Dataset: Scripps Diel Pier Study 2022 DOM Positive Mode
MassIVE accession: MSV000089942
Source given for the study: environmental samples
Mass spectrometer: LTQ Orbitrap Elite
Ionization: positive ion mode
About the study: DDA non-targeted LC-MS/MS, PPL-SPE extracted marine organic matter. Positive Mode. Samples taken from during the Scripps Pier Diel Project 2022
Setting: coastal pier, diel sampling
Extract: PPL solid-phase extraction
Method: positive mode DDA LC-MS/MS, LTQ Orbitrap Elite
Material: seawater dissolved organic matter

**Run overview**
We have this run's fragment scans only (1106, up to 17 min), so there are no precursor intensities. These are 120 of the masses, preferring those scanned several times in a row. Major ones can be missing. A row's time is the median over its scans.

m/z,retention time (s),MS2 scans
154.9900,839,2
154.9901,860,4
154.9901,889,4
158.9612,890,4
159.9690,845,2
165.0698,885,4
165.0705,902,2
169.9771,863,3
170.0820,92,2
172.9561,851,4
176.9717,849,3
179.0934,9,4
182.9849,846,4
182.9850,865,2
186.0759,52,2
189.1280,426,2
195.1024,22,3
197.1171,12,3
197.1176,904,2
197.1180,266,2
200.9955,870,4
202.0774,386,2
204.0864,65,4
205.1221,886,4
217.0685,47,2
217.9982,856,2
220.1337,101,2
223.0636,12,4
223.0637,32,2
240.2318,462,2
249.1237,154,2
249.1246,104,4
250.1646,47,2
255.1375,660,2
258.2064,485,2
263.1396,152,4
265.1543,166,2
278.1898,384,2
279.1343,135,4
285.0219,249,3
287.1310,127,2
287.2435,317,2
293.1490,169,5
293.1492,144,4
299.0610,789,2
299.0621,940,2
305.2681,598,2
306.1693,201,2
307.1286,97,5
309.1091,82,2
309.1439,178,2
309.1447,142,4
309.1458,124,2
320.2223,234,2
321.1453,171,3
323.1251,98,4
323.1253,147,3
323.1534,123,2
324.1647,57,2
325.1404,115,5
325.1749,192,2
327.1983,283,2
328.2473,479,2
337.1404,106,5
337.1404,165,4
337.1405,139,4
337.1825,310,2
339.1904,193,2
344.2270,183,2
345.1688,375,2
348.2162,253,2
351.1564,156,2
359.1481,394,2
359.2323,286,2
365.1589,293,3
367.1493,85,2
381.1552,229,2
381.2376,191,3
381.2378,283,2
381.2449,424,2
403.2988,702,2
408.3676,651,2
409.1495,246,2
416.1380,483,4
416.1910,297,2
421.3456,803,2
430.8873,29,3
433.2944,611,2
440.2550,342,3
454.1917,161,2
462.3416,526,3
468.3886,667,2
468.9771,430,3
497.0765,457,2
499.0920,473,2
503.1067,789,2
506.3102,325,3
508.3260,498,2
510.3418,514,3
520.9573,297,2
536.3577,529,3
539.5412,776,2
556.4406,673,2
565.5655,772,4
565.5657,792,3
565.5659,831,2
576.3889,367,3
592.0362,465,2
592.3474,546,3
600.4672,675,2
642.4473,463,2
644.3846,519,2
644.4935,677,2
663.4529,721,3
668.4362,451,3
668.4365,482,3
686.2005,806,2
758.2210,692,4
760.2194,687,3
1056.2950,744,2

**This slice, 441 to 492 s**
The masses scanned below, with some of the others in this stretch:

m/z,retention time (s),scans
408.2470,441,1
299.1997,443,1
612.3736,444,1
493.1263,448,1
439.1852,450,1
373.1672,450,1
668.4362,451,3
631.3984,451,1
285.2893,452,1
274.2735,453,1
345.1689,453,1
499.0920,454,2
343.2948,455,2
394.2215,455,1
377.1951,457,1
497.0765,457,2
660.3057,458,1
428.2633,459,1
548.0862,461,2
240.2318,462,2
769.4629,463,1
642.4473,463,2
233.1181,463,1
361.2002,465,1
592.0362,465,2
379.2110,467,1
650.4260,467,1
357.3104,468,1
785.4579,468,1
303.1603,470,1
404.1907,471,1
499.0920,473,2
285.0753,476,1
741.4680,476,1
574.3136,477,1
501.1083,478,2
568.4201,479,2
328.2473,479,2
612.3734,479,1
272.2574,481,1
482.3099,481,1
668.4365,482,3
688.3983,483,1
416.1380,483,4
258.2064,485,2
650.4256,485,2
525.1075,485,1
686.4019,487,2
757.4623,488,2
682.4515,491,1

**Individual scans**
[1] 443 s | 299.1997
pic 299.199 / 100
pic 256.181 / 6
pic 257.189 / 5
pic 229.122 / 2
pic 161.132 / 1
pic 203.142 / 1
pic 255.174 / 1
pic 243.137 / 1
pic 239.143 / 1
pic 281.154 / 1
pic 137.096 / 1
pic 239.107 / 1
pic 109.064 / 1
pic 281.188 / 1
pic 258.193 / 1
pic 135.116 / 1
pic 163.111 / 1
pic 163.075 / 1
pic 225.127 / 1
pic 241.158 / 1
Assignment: The ion is C20H27O2+. Confidence 0.99.
Assigned peaks: 109.064 C7H9O+ (loss of C13H18O); 135.116 C10H15+ (loss of C10H12O2); 137.096 C9H13O+ (loss of C11H14O); 161.132 C12H17+ (loss of C8H10O2); 163.075 C10H11O2+ (loss of C10H16); 163.111 C11H15O+ (loss of C9H12O); 203.142 C14H19O+ (loss of C6H8O); 225.127 C16H17O+ (loss of C4H10O); 229.122 C15H17O2+ (loss of C5H10); 239.143 C17H19O+ (loss of C3H8O); 241.158 C17H21O+ (loss of C3H6O); 243.137 C16H19O2+ (loss of C4H8); 255.174 C18H23O+ (loss of C2H4O); 256.181 C18H24O+•; 257.189 C18H25O+ (loss of C2H2O); 299.199 C20H27O2+ precursor

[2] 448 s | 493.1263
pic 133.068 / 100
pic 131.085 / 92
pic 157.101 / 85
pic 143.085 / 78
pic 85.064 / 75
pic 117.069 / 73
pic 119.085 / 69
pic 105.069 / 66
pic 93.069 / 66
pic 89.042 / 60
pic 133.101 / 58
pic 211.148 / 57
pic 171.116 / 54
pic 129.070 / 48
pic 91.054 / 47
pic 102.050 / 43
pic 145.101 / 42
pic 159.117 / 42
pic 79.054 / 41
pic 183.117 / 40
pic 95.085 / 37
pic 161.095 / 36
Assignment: By mass alone: 171.116 C13H15+, 157.101 C12H13+, 145.101 C11H13+, 143.085 C11H11+, 133.101 C10H13+, 131.085 C10H11+, 129.070 C10H9+, 119.085 C9H11+, 117.069 C9H9+, 105.069 C8H9+, 95.085 C7H11+, 93.069 C7H9+, 91.054 C7H7+, 85.064 C5H9O+, 79.054 C6H7+.

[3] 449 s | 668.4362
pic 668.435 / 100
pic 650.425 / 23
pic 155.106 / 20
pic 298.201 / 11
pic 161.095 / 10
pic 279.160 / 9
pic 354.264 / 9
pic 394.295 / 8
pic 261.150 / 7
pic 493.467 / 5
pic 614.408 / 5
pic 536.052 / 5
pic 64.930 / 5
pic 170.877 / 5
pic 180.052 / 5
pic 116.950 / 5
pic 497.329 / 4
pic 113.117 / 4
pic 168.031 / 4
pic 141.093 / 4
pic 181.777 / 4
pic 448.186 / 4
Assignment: Ion formula probably C36H62NO10+. This scan alone may not settle the call. Confidence 0.81.
Assigned peaks: 155.106 C9H15O2+; 161.095 C11H13O+; 261.150 C19H19N+•; 279.160 C19H21NO+•; 298.201 C16H28NO4+; 497.329 C24H49O10+ (loss of C12H13N); 650.425 C36H60NO9+ (loss of H2O); 668.435 C36H62NO10+ precursor

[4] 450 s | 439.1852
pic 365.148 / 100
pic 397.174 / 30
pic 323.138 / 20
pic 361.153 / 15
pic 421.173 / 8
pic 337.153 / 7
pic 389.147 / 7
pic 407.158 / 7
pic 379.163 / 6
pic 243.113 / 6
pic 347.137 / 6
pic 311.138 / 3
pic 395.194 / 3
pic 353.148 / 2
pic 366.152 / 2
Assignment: Likely formula C24H26N2O6 ([M+H]+, ion C24H27N2O6+). Confidence 0.88.
Assigned peaks: 243.113 C14H15N2O2+ (loss of C10H12O4); 323.138 C19H19N2O3+ (loss of C5H8O3); 337.153 C20H21N2O3+ (loss of C4H6O3); 347.137 C21H19N2O3+ (loss of C3H8O3); 361.153 C22H21N2O3+ (loss of C2H6O3); 365.148 C21H21N2O4+ (loss of C3H6O2); 379.163 C22H23N2O4+ (loss of C2H4O2); 389.147 C23H21N2O4+; 397.174 C22H25N2O5+ (loss of C2H2O); 407.158 C23H23N2O5+ (loss of CH4O); 421.173 C24H25N2O5+ (loss of H2O)

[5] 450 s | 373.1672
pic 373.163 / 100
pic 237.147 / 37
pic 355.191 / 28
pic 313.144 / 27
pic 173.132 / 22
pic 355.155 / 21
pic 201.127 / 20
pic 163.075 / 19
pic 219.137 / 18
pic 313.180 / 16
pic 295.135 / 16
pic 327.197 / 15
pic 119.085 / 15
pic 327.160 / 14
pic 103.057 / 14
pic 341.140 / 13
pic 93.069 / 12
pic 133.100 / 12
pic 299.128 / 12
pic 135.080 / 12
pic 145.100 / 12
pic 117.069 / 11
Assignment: Losses from the precursor: H2O to 355.155, CH4O to 341.140, CH2O2 to 327.160, C2H4O2 to 313.144. By mass alone: 173.132 C13H17+, 135.080 C9H11O+, 133.100 C10H13+, 119.085 C9H11+, 117.069 C9H9+, 93.069 C7H9+.

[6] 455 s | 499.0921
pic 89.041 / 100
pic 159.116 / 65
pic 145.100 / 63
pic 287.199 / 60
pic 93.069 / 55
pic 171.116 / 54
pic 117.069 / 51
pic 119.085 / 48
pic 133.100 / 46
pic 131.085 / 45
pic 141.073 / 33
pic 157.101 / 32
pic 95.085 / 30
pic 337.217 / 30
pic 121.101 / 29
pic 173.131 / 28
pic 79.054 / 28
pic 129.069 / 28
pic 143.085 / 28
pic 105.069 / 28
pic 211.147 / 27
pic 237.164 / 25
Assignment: By mass alone: 173.131 C13H17+, 171.116 C13H15+, 159.116 C12H15+, 157.101 C12H13+, 145.100 C11H13+, 143.085 C11H11+, 133.100 C10H13+, 131.085 C10H11+, 121.101 C9H13+, 119.085 C9H11+, 117.069 C9H9+, 105.069 C8H9+, 95.085 C7H11+, 93.069 C7H9+, 79.054 C6H7+.

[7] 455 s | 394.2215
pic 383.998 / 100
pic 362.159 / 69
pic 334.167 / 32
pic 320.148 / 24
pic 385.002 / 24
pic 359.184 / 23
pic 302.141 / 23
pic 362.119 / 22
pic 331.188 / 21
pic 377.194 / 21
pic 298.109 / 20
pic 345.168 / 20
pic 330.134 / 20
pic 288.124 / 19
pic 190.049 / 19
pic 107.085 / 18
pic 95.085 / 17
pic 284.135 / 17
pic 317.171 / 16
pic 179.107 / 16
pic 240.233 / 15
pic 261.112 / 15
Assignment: Ion formula probably C21H32NO6+. This ion alone may not settle the call.

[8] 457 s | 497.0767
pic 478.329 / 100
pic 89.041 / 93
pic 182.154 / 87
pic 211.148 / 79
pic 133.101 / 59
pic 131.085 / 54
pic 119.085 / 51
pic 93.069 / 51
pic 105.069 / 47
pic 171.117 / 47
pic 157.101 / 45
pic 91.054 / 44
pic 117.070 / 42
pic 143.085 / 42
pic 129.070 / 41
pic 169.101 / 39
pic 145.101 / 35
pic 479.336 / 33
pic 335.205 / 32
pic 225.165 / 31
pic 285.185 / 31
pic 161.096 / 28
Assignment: By mass alone: 157.101 C12H13+, 145.101 C11H13+, 143.085 C11H11+, 133.101 C10H13+, 131.085 C10H11+, 129.070 C10H9+, 119.085 C9H11+, 117.070 C9H9+, 105.069 C8H9+, 93.069 C7H9+, 91.054 C7H7+.

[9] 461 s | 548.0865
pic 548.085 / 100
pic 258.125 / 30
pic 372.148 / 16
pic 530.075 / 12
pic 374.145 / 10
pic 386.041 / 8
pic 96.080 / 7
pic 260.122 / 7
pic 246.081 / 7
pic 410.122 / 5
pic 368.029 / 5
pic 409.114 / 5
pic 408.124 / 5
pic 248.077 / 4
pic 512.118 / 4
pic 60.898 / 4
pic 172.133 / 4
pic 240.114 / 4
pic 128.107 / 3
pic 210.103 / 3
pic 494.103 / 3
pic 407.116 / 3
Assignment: Ranked ion formulas (unconfirmed): C19H29NNaO10P2S+ 0.11. Losses from the precursor: H2O to 530.075. By mass alone: 172.133 C9H18NO2+, 128.107 C7H14NO+, 96.080 C6H10N+.

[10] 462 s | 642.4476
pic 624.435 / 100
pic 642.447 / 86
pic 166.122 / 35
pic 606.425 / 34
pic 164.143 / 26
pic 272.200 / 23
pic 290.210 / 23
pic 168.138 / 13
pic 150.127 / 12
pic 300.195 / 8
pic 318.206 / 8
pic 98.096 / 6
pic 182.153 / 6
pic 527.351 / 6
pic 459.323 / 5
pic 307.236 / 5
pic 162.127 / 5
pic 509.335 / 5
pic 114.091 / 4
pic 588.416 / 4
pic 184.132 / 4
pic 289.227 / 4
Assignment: Ion formula probably C37H60N3O6+. Confidence 0.80.
Assigned peaks: 98.096 C6H12N+; 114.091 C6H12NO+; 150.127 C10H16N+; 162.127 C11H16N+; 164.143 C11H18N+; 166.122 C10H16NO+; 168.138 C10H18NO+; 182.153 C11H20NO+; 272.200 C18H26NO+; 290.210 C18H28NO2+; 300.195 C19H26NO2+; 307.236 C18H31N2O2+; 509.335 C31H45N2O4+ (loss of C6H15NO2); 527.351 C36H47O3+; 606.425 C37H56N3O4+ (loss of 2 H2O); 624.435 C37H58N3O5+ (loss of H2O); 642.447 C37H60N3O6+ precursor

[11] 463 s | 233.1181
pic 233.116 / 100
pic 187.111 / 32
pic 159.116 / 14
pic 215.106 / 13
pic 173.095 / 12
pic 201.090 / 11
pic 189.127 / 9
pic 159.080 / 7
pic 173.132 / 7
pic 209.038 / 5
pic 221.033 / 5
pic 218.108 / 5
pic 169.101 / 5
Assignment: Losses from the precursor: CO2 to 189.127, CH2O2 to 187.111, C2H4O2 to 173.095, CH2O2 + H2O to 169.101. By mass alone: 173.132 C13H17+, 169.101 C13H13+, 159.116 C12H15+.

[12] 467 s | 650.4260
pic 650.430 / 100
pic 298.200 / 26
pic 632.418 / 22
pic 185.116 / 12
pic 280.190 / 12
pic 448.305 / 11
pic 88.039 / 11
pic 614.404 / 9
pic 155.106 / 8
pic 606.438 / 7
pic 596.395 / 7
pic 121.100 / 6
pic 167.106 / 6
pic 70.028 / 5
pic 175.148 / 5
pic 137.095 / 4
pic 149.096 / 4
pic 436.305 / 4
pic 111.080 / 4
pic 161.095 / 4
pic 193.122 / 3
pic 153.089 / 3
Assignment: Losses from the precursor: 2 H2O to 614.404. By mass alone: 155.106 C9H15O2+, 149.096 C10H13O+, 137.095 C9H13O+, 121.100 C9H13+, 111.080 C7H11O+, 88.039 C3H6NO2+, 70.028 C3H4NO+.

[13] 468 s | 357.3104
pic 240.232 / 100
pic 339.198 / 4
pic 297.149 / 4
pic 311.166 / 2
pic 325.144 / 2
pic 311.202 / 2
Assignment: Ion formula probably C20H41N2O3+. This scan alone may not settle the call. Confidence 0.90.
Assigned peaks: 240.232 C15H30NO+ (loss of C5H11NO2)

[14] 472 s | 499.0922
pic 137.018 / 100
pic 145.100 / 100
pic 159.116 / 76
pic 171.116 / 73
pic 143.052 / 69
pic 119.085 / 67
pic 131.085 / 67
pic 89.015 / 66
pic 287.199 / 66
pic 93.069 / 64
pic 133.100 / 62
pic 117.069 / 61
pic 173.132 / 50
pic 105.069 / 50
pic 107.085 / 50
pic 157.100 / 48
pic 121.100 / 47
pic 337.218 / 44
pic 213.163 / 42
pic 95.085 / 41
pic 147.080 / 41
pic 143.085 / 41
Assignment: By mass alone: 173.132 C13H17+, 171.116 C13H15+, 159.116 C12H15+, 157.100 C12H13+, 145.100 C11H13+, 143.085 C11H11+, 133.100 C10H13+, 131.085 C10H11+, 121.100 C9H13+, 119.085 C9H11+, 117.069 C9H9+, 107.085 C8H11+, 105.069 C8H9+, 95.085 C7H11+, 93.069 C7H9+.

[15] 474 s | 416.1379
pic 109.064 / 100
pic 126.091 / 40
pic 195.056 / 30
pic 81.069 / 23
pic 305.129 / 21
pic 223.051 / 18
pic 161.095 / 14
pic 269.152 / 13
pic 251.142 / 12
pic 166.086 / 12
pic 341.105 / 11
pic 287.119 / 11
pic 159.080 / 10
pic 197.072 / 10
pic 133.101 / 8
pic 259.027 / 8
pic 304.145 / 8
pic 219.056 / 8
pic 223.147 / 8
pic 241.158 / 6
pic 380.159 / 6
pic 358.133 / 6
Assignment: Ion formula probably C20H28Cl2NO4+. Confidence 0.62.
Assigned peaks: 81.069 C6H9+; 109.064 C7H9O+; 126.091 C7H12NO+; 133.101 C10H13+; 159.080 C11H11O+; 161.095 C11H13O+; 166.086 C9H12NO2+; 195.056 C11H12ClO+; 197.072 C11H14ClO+; 219.056 C13H12ClO+ (loss of C7H16ClNO3); 223.051 C12H12ClO2+ (loss of C8H16ClNO2); 223.147 C17H19+; 241.158 C17H21O+ (loss of C3H7Cl2NO3); 251.142 C18H19O+; 259.027 C12H13Cl2O2+ (loss of C8H15NO2); 269.152 C18H21O2+; 287.119 C18H20ClO+; 304.145 C18H23ClNO+ (loss of C2H5ClO3); 305.129 C18H22ClO2+ (loss of C2H6ClNO2); 341.105 C18H23Cl2O2+ (loss of C2H5NO2); 358.133 C18H26Cl2NO2+ (loss of C2H2O2)

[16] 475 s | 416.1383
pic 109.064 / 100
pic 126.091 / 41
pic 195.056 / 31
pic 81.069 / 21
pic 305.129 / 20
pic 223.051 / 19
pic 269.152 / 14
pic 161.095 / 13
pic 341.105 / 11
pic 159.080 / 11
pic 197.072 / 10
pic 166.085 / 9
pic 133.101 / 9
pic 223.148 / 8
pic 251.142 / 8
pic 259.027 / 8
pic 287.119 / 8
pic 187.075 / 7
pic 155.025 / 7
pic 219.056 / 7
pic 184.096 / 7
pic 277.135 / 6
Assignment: Ion formula probably C20H28Cl2NO4+. Confidence 0.62.
Assigned peaks: 81.069 C6H9+; 109.064 C7H9O+; 126.091 C7H12NO+; 133.101 C10H13+; 155.025 C8H8ClO+; 159.080 C11H11O+; 161.095 C11H13O+; 166.085 C9H12NO2+; 184.096 C9H14NO3+; 187.075 C12H11O2+; 195.056 C11H12ClO+; 197.072 C11H14ClO+; 219.056 C13H12ClO+ (loss of C7H16ClNO3); 223.051 C12H12ClO2+ (loss of C8H16ClNO2); 223.148 C17H19+; 251.142 C18H19O+; 269.152 C18H21O2+; 287.119 C18H20ClO+; 305.129 C18H22ClO2+ (loss of C2H6ClNO2); 341.105 C18H23Cl2O2+ (loss of C2H5NO2)

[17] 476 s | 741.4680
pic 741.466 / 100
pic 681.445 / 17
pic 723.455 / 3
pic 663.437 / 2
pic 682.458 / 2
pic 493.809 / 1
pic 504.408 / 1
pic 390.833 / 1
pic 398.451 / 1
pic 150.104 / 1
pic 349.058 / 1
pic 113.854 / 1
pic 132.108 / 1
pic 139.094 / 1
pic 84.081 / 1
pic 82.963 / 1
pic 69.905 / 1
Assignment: Losses from the precursor: H2O to 723.455, C2H4O2 to 681.445.

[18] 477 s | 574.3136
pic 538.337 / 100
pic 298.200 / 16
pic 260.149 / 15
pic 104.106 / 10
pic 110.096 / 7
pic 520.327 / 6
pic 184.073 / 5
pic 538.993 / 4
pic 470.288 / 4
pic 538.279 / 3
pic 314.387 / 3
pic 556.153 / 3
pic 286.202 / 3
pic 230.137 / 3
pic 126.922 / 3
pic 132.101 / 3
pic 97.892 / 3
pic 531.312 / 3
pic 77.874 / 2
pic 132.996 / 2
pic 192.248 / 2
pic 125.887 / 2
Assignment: Losses from the precursor: HCl to 538.337. By mass alone: 110.096 C7H12N+, 104.106 C5H14NO+.

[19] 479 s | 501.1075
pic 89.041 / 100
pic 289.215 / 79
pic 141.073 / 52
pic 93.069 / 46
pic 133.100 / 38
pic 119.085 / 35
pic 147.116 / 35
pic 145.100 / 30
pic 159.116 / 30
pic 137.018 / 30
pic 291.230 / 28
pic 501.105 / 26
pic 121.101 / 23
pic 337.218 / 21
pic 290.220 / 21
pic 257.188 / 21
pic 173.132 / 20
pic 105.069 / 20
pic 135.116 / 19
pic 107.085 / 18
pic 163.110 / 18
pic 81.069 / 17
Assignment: By mass alone: 173.132 C13H17+, 159.116 C12H15+, 147.116 C11H15+, 145.100 C11H13+, 135.116 C10H15+, 133.100 C10H13+, 121.101 C9H13+, 119.085 C9H11+, 107.085 C8H11+, 105.069 C8H9+, 93.069 C7H9+, 81.069 C6H9+.

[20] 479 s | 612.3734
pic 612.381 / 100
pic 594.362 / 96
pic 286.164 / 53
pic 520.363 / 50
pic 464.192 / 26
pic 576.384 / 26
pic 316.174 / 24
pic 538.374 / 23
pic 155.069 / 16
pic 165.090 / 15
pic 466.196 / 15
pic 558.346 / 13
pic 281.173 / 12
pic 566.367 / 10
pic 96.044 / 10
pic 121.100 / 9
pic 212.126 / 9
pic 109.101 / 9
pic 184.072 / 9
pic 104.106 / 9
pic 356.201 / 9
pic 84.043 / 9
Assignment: Losses from the precursor: H2O to 594.362, CH2O2 to 566.367. By mass alone: 121.100 C9H13+, 109.101 C8H13+, 104.106 C5H14NO+, 96.044 C5H6NO+, 84.043 C4H6NO+.

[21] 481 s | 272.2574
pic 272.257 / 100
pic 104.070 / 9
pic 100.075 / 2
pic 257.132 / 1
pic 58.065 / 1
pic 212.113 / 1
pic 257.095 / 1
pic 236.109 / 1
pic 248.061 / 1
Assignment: Likely formula C16H33NO2 ([M+H]+, ion C16H34NO2+). Confidence 0.81. Likely class: Carboxylic acids and derivatives.
Assigned peaks: 58.065 C3H8N+; 100.075 C5H10NO+ (loss of C11H24O); 104.070 C4H10NO2+ (loss of C12H24); 272.257 C16H34NO2+ precursor
Possible structures for C16H33NO2 [M+H]+ (probability): 2-(Dodecyldimethylammonio)acetate, CCCCCCCCCCCC[N+](C)(C)CC(=O)[O-]: 0.44; dodecyl 2-(dimethylamino)acetate, CCCCCCCCCCCCOC(=O)CN(C)C: 0.04; not listed: 0.52

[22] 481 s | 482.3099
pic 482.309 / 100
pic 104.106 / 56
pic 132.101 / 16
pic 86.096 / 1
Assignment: [M+H]+ of C26H43NO7; a weak lead is CCC=CCC=CCC=CCC=CCCC(=O)OCC(O)COC(OCC[N+](C)(C)C)C(=O)[O-] or something close to it. Confidence 0.51.
Assigned peaks: 104.106 C5H14NO+; 132.101 C6H14NO2+; 482.309 C26H44NO7+ precursor

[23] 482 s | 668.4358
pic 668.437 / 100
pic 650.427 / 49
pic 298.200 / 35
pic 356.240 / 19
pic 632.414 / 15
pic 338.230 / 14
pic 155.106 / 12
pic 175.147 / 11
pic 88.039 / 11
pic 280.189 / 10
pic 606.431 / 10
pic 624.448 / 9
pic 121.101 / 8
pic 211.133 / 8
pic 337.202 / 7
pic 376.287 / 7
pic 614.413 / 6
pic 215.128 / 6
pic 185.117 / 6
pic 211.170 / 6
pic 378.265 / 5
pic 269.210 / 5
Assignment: Ion formula probably C36H62NO10+. This scan alone may not settle the call. Confidence 0.89.
Assigned peaks: 88.039 C3H6NO2+; 121.101 C9H13+; 155.106 C9H15O2+; 175.147 C13H19+; 211.133 C12H19O3+; 269.210 C16H29O3+; 280.189 C16H26NO3+; 298.200 C16H28NO4+; 337.202 C22H27NO2+•; 338.230 C19H32NO4+; 356.240 C19H34NO5+; 632.414 C36H58NO8+ (loss of 2 H2O); 668.437 C36H62NO10+ precursor

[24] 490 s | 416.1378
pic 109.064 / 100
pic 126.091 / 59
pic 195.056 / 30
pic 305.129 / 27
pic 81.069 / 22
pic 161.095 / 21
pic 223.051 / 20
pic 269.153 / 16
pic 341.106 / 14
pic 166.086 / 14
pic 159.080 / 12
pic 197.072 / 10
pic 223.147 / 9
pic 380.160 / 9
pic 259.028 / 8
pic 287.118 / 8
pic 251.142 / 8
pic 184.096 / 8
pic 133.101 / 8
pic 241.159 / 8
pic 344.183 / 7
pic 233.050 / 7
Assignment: Ion formula probably C20H28Cl2NO4+. Confidence 0.62.
Assigned peaks: 81.069 C6H9+; 109.064 C7H9O+; 126.091 C7H12NO+; 133.101 C10H13+; 159.080 C11H11O+; 161.095 C11H13O+; 166.086 C9H12NO2+; 184.096 C9H14NO3+; 195.056 C11H12ClO+; 197.072 C11H14ClO+; 223.051 C12H12ClO2+ (loss of C8H16ClNO2); 223.147 C17H19+; 251.142 C18H19O+; 259.028 C12H13Cl2O2+ (loss of C8H15NO2); 269.153 C18H21O2+; 287.118 C18H20ClO+; 305.129 C18H22ClO2+ (loss of C2H6ClNO2); 341.106 C18H23Cl2O2+ (loss of C2H5NO2); 380.160 C20H27ClNO4+ (loss of HCl)

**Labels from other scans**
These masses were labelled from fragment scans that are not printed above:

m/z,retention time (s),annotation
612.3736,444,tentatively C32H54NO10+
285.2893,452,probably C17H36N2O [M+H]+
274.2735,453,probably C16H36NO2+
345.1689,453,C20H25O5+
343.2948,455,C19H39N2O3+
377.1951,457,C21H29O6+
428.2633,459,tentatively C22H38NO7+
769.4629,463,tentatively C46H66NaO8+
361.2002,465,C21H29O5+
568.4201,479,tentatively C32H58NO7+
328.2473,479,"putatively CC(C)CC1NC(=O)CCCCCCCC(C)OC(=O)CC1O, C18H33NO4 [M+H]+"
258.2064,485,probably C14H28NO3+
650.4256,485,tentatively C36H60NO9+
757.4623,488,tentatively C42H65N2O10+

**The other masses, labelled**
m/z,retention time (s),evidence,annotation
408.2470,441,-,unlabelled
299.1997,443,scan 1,C20H27O2+
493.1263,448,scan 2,unlabelled
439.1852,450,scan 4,probably C24H26N2O6 [M+H]+
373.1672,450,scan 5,unlabelled
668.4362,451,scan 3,tentatively C36H62NO10+
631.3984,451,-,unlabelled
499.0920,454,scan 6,unlabelled
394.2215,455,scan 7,tentatively C21H32NO6+
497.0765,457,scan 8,unlabelled
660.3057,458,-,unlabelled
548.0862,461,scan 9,unlabelled
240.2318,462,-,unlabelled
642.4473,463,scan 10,tentatively C37H60N3O6+
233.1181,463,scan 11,unlabelled
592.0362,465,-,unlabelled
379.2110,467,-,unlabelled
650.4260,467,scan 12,unlabelled
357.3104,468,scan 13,tentatively C20H41N2O3+
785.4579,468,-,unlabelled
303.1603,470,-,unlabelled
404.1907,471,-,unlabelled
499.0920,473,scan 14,unlabelled
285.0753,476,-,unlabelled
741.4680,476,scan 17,unlabelled
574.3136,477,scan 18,unlabelled
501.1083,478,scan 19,unlabelled
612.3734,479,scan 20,unlabelled
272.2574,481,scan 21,probably C16H33NO2 [M+H]+
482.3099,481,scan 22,"tentatively CCC=CCC=CCC=CCC=CCCC(=O)OCC(O)COC(OCC[N+](C)(C)C)C(=O)[O-] or an isomer, C26H43NO7 [M+H]+"
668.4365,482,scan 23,tentatively C36H62NO10+
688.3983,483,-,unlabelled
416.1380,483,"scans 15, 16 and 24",tentatively C20H28Cl2NO4+
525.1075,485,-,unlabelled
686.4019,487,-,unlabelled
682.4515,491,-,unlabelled